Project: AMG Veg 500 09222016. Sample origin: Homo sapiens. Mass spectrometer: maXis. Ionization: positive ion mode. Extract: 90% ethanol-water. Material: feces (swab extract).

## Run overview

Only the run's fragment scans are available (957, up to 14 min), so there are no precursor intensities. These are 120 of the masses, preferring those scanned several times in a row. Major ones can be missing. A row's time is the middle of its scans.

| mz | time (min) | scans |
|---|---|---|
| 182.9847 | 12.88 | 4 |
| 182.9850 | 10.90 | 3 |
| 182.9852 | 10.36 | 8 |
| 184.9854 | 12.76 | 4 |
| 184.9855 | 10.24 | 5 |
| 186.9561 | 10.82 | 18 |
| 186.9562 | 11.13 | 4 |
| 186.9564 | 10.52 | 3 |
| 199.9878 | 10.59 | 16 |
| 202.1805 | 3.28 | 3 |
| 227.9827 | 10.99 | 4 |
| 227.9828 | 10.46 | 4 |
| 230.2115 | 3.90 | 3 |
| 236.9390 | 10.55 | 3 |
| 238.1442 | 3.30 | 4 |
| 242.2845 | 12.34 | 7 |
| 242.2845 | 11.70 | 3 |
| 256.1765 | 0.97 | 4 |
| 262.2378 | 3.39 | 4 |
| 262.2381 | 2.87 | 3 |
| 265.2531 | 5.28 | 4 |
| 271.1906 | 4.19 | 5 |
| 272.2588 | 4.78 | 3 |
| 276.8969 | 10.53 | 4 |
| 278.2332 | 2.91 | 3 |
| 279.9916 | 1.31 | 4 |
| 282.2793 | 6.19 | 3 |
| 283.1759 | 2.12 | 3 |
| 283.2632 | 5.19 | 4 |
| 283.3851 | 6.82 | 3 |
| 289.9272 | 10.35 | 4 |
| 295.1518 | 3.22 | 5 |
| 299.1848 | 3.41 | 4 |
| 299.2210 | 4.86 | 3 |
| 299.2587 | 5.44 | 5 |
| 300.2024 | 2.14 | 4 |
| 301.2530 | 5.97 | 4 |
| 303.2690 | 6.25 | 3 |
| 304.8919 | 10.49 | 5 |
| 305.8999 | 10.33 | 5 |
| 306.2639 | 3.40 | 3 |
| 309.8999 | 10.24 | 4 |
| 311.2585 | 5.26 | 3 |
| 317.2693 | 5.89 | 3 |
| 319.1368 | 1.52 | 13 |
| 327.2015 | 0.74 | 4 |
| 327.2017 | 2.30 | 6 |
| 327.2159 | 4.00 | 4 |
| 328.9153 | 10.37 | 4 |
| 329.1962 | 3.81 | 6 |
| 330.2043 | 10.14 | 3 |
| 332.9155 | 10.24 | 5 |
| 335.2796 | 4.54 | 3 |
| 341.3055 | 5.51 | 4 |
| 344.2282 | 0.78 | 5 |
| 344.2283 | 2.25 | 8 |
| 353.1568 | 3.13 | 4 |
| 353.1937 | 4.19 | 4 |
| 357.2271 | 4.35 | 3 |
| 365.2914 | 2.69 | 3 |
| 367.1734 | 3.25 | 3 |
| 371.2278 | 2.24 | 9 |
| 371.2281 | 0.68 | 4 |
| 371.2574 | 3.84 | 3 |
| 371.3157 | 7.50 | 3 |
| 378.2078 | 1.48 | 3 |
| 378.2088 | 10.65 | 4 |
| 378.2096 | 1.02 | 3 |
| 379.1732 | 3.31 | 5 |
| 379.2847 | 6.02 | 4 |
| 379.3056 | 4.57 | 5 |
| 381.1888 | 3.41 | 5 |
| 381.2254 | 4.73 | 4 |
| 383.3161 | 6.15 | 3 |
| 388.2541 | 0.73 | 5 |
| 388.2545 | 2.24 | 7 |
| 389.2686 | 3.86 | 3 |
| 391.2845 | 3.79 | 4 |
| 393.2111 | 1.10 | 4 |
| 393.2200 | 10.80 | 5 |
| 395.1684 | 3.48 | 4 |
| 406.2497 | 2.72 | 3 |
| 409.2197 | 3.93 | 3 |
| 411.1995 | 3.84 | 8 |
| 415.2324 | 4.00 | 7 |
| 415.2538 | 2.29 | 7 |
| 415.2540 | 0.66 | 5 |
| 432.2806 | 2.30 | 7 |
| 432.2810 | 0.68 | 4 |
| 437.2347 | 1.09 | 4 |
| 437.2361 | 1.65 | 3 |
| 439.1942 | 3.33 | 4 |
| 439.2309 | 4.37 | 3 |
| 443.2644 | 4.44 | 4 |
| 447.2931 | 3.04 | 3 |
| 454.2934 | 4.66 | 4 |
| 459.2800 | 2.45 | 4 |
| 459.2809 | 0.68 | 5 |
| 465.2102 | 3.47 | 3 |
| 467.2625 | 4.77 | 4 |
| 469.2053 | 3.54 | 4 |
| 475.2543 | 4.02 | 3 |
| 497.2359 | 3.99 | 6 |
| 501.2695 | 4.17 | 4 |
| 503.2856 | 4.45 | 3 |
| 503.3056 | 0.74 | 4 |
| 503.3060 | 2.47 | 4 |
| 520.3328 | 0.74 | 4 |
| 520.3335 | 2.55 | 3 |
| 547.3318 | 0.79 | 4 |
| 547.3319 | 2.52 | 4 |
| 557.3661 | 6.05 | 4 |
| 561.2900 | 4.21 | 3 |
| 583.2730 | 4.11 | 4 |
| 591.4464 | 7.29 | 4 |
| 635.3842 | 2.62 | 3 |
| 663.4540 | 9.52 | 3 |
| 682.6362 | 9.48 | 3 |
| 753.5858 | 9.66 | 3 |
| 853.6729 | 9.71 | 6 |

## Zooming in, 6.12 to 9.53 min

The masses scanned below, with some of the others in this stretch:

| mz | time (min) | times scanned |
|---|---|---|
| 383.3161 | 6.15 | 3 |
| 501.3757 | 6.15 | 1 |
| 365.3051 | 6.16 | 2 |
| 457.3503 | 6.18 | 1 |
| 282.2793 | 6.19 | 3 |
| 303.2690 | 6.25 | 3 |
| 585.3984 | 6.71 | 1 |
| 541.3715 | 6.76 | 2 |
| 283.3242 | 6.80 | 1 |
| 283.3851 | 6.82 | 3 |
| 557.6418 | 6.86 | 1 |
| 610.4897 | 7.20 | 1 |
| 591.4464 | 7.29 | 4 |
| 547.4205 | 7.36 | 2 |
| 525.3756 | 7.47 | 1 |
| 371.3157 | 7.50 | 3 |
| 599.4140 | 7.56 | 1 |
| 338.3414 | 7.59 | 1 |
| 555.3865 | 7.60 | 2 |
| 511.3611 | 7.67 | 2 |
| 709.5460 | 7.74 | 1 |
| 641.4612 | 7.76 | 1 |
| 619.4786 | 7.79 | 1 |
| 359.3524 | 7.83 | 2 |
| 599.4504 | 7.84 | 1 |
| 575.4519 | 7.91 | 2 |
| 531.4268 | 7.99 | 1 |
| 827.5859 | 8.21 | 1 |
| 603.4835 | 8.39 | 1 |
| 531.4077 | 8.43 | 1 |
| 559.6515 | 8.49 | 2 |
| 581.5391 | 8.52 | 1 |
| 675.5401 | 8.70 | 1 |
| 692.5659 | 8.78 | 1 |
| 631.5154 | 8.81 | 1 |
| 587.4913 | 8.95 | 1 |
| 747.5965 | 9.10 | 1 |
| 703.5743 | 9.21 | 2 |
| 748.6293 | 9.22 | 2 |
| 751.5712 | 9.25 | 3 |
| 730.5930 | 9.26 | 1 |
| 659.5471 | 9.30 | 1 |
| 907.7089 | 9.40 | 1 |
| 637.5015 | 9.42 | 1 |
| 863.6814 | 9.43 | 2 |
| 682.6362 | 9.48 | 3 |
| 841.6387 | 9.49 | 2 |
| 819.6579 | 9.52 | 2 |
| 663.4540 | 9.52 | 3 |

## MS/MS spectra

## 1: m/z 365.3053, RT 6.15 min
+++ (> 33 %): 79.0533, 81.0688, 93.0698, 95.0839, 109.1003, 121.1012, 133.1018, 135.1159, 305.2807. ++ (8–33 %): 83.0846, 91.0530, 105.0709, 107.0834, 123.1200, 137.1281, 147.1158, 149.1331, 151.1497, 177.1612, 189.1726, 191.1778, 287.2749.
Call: Composition C23H41O3+; not identified further.
Annotated peaks:
  79.0533 C6H7+
  81.0688 C6H9+
  83.0846 C6H11+
  91.0530 C7H7+
  93.0698 C7H9+
  109.1003 C8H13+
  121.1012 C9H13+
  135.1159 C10H15+
  147.1158 C11H15+
  191.1778 C14H23+

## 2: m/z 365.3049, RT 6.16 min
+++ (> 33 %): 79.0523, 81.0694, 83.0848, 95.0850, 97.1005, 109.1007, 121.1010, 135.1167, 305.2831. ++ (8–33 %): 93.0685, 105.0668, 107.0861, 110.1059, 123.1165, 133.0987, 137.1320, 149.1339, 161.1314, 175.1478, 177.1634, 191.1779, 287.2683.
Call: Composition C23H41O3+; not identified further.
Annotated peaks:
  81.0694 C6H9+
  83.0848 C6H11+
  95.0850 C7H11+
  97.1005 C7H13+
  107.0861 C8H11+
  109.1007 C8H13+
  121.1010 C9H13+
  123.1165 C9H15+
  135.1167 C10H15+
  137.1320 C10H17+
  161.1314 C12H17+
  175.1478 C13H19+
  177.1634 C13H21+
  191.1779 C14H23+
  305.2831 C21H37O+ (loss of C2H4O2)

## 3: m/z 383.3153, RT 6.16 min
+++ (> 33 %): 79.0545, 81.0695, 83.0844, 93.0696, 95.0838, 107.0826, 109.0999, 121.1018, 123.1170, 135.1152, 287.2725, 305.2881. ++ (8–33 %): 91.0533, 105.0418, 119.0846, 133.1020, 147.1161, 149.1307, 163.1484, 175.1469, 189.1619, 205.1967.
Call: C23H43O4+; most likely C23H42O4 as [M+H]+. No structure assigned.

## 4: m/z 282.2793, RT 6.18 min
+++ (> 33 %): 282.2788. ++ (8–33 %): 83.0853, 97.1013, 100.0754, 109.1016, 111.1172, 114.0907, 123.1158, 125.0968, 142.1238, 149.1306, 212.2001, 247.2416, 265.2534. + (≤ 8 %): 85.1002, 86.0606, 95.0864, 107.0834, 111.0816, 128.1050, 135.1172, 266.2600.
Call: Composition C18H36NO+; not identified further.
Annotated peaks:
  83.0853 C6H11+
  85.1002 C6H13+
  86.0606 C4H8NO+
  97.1013 C7H13+
  100.0754 C5H10NO+
  109.1016 C8H13+
  111.1172 C8H15+
  114.0907 C6H12NO+
  123.1158 C9H15+
  135.1172 C10H15+
  212.2001 C13H26NO+ (loss of C5H10)
  247.2416 C18H31+ (loss of H2O + NH3)
  282.2788 C18H36NO+ precursor

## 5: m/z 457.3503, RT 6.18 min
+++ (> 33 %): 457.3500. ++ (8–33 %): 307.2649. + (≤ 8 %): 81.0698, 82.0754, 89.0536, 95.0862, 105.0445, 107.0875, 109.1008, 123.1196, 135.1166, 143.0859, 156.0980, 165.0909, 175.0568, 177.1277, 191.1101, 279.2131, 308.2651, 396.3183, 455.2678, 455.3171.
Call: Small ions: 135.1166 C10H15+, 109.1008 C8H13+, 105.0445 C6H5N2+, 81.0698 C6H9+. Formula: undetermined. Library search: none.

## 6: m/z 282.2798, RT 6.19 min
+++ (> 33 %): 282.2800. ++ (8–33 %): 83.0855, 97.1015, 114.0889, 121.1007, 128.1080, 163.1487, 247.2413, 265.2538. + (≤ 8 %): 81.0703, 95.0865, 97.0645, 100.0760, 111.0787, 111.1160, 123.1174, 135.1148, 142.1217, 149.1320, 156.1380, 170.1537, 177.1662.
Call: Composition C18H36NO+; not identified further.
Annotated peaks:
  81.0703 C6H9+
  83.0855 C6H11+
  97.0645 C6H9O+
  97.1015 C7H13+
  100.0760 C5H10NO+
  111.1160 C8H15+
  121.1007 C9H13+
  123.1174 C9H15+
  142.1217 C8H16NO+
  149.1320 C11H17+
  156.1380 C9H18NO+
  170.1537 C10H20NO+
  247.2413 C18H31+ (loss of H2O + NH3)
  282.2800 C18H36NO+ precursor

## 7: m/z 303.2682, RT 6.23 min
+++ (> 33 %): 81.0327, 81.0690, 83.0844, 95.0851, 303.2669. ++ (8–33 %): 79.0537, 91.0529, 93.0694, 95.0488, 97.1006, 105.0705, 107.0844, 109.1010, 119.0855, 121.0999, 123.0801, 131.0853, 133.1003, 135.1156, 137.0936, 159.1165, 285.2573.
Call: Composition C21H35O+; not identified further.
Annotated peaks:
  79.0537 C6H7+
  81.0327 C5H5O+
  81.0690 C6H9+
  83.0844 C6H11+
  91.0529 C7H7+
  93.0694 C7H9+
  95.0488 C6H7O+
  95.0851 C7H11+
  97.1006 C7H13+
  105.0705 C8H9+
  107.0844 C8H11+
  109.1010 C8H13+
  119.0855 C9H11+
  121.0999 C9H13+
  123.0801 C8H11O+
  131.0853 C10H11+
  133.1003 C10H13+
  135.1156 C10H15+
  159.1165 C12H15+
  285.2573 C21H33+ (loss of H2O)
  303.2669 C21H35O+ precursor
Structure candidates for C21H34O [M+H]+, most likely first:
  2-[(8Z,11Z)-heptadeca-8,11-dienyl]furan, CCCCCC=CCC=CCCCCCCCc1ccco1, p=0.11
  none of these, p=0.89

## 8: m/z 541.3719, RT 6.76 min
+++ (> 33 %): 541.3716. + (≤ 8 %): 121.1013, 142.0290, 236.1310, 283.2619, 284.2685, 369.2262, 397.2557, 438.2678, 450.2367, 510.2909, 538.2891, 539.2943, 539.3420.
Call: Composition C28H54NaO8+; not identified further. This scan alone may not settle the call.

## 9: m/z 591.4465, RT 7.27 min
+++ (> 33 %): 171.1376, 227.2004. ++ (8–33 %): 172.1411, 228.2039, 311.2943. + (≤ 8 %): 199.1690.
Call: [M+H]+ of C32H62O9; probably CCCCCCCCCCCC(=O)OCCOCCOCCOCCOCCOCCOC(=O)CCCCCCC or a near isomer.
Annotated peaks:
  171.1376 C10H19O2+
  199.1690 C12H23O2+
  227.2004 C14H27O2+
  311.2943 C20H39O2+

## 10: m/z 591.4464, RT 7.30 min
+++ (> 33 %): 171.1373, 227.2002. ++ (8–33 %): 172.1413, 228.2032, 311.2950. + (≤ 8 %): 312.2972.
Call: [M+H]+ of C32H62O9; probably CCCCCCCCCCCC(=O)OCCOCCOCCOCCOCCOCCOC(=O)CCCCCCC or a near isomer.
Annotated peaks:
  171.1373 C10H19O2+
  227.2002 C14H27O2+
  311.2950 C20H39O2+

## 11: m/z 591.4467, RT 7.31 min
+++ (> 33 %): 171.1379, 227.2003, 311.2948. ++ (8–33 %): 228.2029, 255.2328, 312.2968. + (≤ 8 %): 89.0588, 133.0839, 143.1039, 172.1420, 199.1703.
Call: [M+H]+ of C32H62O9; probably CCCCCCCCCCCC(=O)OCCOCCOCCOCCOCCOCCOC(=O)CCCCCCC or a near isomer.
Annotated peaks:
  171.1379 C10H19O2+
  227.2003 C14H27O2+
  311.2948 C20H39O2+

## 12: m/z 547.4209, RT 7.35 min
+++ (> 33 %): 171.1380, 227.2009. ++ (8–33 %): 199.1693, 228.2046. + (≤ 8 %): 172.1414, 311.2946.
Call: [M+H]+ of C30H58O8; a weak lead is CCCCCCCCCCCC(=O)OCCOCCOCCOCCOCCOC(=O)CCCCCCC or something close to it. Likely class: Glycerolipids.
Annotated peaks:
  171.1380 C10H19O2+
  199.1693 C12H23O2+
  227.2009 C14H27O2+
  311.2946 C20H39O2+

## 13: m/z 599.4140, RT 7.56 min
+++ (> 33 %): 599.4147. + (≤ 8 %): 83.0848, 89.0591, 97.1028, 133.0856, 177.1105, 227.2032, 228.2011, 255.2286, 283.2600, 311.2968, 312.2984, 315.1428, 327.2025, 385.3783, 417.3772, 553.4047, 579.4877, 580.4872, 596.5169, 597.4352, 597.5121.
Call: Tentative composition C33H59O9+. This scan alone may not settle the call.

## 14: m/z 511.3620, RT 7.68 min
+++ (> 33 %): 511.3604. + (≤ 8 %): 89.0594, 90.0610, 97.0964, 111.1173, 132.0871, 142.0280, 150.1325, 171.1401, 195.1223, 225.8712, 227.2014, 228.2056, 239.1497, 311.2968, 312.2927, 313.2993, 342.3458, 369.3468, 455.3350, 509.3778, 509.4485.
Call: Tentative composition C29H51O7+. This scan alone may not settle the call.

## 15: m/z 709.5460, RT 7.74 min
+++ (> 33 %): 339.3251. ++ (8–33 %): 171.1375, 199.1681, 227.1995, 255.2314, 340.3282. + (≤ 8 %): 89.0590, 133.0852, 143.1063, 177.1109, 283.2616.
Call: Tentative composition C38H77O11+. This ion alone may not settle the call.
Annotated peaks:
  143.1063 C8H15O2+
  171.1375 C10H19O2+
  199.1681 C12H23O2+
  227.1995 C14H27O2+
  255.2314 C16H31O2+
  283.2616 C18H35O2+
  339.3251 C22H43O2+

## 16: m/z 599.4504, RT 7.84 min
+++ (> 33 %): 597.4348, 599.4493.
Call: Tentative composition C32H64NaO8+. This ion alone may not settle the call.

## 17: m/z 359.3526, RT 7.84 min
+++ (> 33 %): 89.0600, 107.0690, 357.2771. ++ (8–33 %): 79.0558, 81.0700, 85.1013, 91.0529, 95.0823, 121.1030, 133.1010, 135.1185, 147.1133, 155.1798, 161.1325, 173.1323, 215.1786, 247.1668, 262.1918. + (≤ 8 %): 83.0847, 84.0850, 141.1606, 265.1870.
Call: Tentative composition C22H47O3+. This scan alone may not settle the call.

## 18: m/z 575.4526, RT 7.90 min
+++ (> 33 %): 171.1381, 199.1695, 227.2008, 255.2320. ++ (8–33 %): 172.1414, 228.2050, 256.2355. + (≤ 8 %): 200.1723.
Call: Tentative composition C32H63O8+.
Annotated peaks:
  171.1381 C10H19O2+
  199.1695 C12H23O2+
  227.2008 C14H27O2+
  255.2320 C16H31O2+
Structure candidates for C32H62O8 [M+H]+, most likely first:
  CCCCCCCCCCCCCC(=O)OCCOCCOCCOCCOCCOC(=O)CCCCCCC (in silico), p=0.16
  none of these, p=0.84

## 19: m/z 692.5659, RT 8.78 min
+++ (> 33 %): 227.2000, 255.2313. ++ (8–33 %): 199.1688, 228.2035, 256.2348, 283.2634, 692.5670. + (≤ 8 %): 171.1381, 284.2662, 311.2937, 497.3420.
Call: C38H78NO9+; most likely C38H74O9 as [M+NH4]+. No structure assigned.
Annotated peaks:
  199.1688 C12H23O2+
  227.2000 C14H27O2+
  255.2313 C16H31O2+
  283.2634 C18H35O2+
  692.5670 C38H78NO9+ precursor
Structure candidates for C38H74O9 [M+NH4]+, most likely first:
  CCCCCCCCCCCCCC(=O)OCCOCCOCCOCCOCCOCCOC(=O)CCCCCCCCCCC (in silico), p=0.22
  none of these, p=0.78

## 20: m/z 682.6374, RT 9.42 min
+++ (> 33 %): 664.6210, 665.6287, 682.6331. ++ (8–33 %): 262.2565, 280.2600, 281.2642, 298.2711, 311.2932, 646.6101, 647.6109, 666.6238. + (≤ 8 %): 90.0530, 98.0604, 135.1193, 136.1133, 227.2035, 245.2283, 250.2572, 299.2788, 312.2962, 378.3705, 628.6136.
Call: Tentative composition C42H84NO5+. Likely class: Sphingolipids.
Annotated peaks:
  98.0604 C5H8NO+
  311.2932 C20H39O2+
  378.3705 C25H48NO+
  646.6101 C42H80NO3+ (loss of 2 H2O)
  664.6210 C42H82NO4+ (loss of H2O)
  682.6331 C42H84NO5+ precursor

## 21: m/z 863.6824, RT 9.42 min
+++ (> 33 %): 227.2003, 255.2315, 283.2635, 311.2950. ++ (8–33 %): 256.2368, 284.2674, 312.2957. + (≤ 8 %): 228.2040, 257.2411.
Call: Tentative composition C48H95O12+. This ion alone may not settle the call.
Annotated peaks:
  227.2003 C14H27O2+
  255.2315 C16H31O2+
  283.2635 C18H35O2+
  311.2950 C20H39O2+

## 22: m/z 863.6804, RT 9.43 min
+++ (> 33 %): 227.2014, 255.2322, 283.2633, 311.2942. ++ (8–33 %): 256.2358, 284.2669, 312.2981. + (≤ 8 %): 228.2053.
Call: Tentative composition C48H95O12+. This ion alone may not settle the call.
Annotated peaks:
  255.2322 C16H31O2+
  283.2633 C18H35O2+
  311.2942 C20H39O2+

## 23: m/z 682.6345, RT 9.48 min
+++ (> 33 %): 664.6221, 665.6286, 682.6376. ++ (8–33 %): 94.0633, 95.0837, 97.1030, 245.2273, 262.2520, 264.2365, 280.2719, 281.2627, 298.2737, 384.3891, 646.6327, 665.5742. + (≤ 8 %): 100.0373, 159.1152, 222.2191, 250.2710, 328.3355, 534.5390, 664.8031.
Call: Precursor loses H2O to 664.6221. Ranked ion formulas (unconfirmed): C42H84NO5+ 0.75. Top candidate: [M+H]+ of C42H83NO5. If C42H84NO5+: fragment formulas: 664.6221 C42H82NO4+, 298.2737 C18H36NO2+, 262.2520 C18H32N+. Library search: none.

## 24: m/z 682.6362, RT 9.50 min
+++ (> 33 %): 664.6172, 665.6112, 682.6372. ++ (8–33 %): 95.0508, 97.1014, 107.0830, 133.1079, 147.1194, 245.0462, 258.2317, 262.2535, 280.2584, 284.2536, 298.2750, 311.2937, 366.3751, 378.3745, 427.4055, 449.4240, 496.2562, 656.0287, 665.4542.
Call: Small ions: 97.1014 C7H13+. Formula: undetermined. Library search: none.

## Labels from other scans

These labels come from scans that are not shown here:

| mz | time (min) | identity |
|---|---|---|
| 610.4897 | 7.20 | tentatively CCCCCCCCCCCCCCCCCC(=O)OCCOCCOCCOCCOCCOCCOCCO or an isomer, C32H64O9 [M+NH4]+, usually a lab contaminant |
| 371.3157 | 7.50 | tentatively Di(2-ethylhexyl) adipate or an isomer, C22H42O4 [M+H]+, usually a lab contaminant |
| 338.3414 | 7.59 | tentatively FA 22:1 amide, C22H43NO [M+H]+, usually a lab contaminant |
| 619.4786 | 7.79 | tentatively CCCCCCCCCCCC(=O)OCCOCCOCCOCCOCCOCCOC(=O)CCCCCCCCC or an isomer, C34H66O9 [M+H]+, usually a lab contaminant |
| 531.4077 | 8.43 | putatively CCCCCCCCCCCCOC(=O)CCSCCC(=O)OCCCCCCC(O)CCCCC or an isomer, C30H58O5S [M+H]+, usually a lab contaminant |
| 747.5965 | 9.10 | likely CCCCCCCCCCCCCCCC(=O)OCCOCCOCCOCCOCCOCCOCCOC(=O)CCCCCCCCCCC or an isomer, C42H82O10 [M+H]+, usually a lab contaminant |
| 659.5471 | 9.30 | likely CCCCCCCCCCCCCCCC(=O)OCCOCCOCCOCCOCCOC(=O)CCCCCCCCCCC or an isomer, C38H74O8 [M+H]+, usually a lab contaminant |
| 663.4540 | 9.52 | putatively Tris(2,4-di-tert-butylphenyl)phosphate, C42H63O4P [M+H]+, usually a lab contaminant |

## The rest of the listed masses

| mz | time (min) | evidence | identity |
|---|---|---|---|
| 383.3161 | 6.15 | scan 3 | probably C23H42O4 [M+H]+ |
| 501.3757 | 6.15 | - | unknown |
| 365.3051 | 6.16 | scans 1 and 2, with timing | probably [M+H-H2O]+ of the molecule that gives 383.3161 (C23H42O4) |
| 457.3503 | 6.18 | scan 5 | unknown |
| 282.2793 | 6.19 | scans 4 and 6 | C18H36NO+ |
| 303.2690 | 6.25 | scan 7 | C21H35O+ |
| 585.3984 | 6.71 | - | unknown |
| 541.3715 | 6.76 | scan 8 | probably C28H54NaO8+ |
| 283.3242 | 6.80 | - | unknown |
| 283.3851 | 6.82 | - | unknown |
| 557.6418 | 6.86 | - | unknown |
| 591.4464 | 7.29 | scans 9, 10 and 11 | likely CCCCCCCCCCCC(=O)OCCOCCOCCOCCOCCOCCOC(=O)CCCCCCC or an isomer, C32H62O9 [M+H]+, usually a lab contaminant |
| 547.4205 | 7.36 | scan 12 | tentatively CCCCCCCCCCCC(=O)OCCOCCOCCOCCOCCOC(=O)CCCCCCC or an isomer, C30H58O8 [M+H]+, usually a lab contaminant |
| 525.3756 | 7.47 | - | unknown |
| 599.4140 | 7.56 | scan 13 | tentatively C33H59O9+ |
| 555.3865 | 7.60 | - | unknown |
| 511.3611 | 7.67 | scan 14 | tentatively C29H51O7+ |
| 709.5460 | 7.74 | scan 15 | tentatively C38H77O11+ |
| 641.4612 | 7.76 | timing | probably [M+Na]+ of the molecule that gives 619.4786 (C34H66O9), usually a lab contaminant |
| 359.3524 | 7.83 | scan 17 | tentatively C22H47O3+ |
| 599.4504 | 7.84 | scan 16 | tentatively C32H64NaO8+ |
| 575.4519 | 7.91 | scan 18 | tentatively C32H63O8+ |
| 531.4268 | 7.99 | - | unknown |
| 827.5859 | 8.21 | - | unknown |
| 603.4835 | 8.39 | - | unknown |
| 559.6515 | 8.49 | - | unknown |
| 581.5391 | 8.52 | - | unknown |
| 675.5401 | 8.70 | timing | probably [M+H]+ of the molecule that gives 692.5659 (C38H74O9) |
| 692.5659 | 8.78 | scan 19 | probably C38H74O9 [M+NH4]+ |
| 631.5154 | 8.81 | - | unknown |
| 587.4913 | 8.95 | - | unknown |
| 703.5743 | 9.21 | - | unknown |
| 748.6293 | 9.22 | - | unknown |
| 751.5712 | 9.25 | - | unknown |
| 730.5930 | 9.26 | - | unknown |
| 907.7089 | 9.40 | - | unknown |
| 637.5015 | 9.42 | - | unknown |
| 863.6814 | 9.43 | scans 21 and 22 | tentatively C48H95O12+ |
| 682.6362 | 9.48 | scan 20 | tentatively C42H84NO5+ |
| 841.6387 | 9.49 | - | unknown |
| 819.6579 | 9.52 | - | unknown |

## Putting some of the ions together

- At 6.15 min, 2 masses probably come from one molecule, C23H42O4: 383.3161 [M+H]+ and 365.3051 [M+H-H2O]+.
- At 7.79 min, 2 masses probably come from one molecule, tentatively CCCCCCCCCCCC(=O)OCCOCCOCCOCCOCCOCCOC(=O)CCCCCCCCC or an isomer (C34H66O9), usually a lab contaminant: 619.4786 [M+H]+ and 641.4612 [M+Na]+.
- At 8.78 min, 2 masses probably come from one molecule, C38H74O9: 692.5659 [M+NH4]+ and 675.5401 [M+H]+.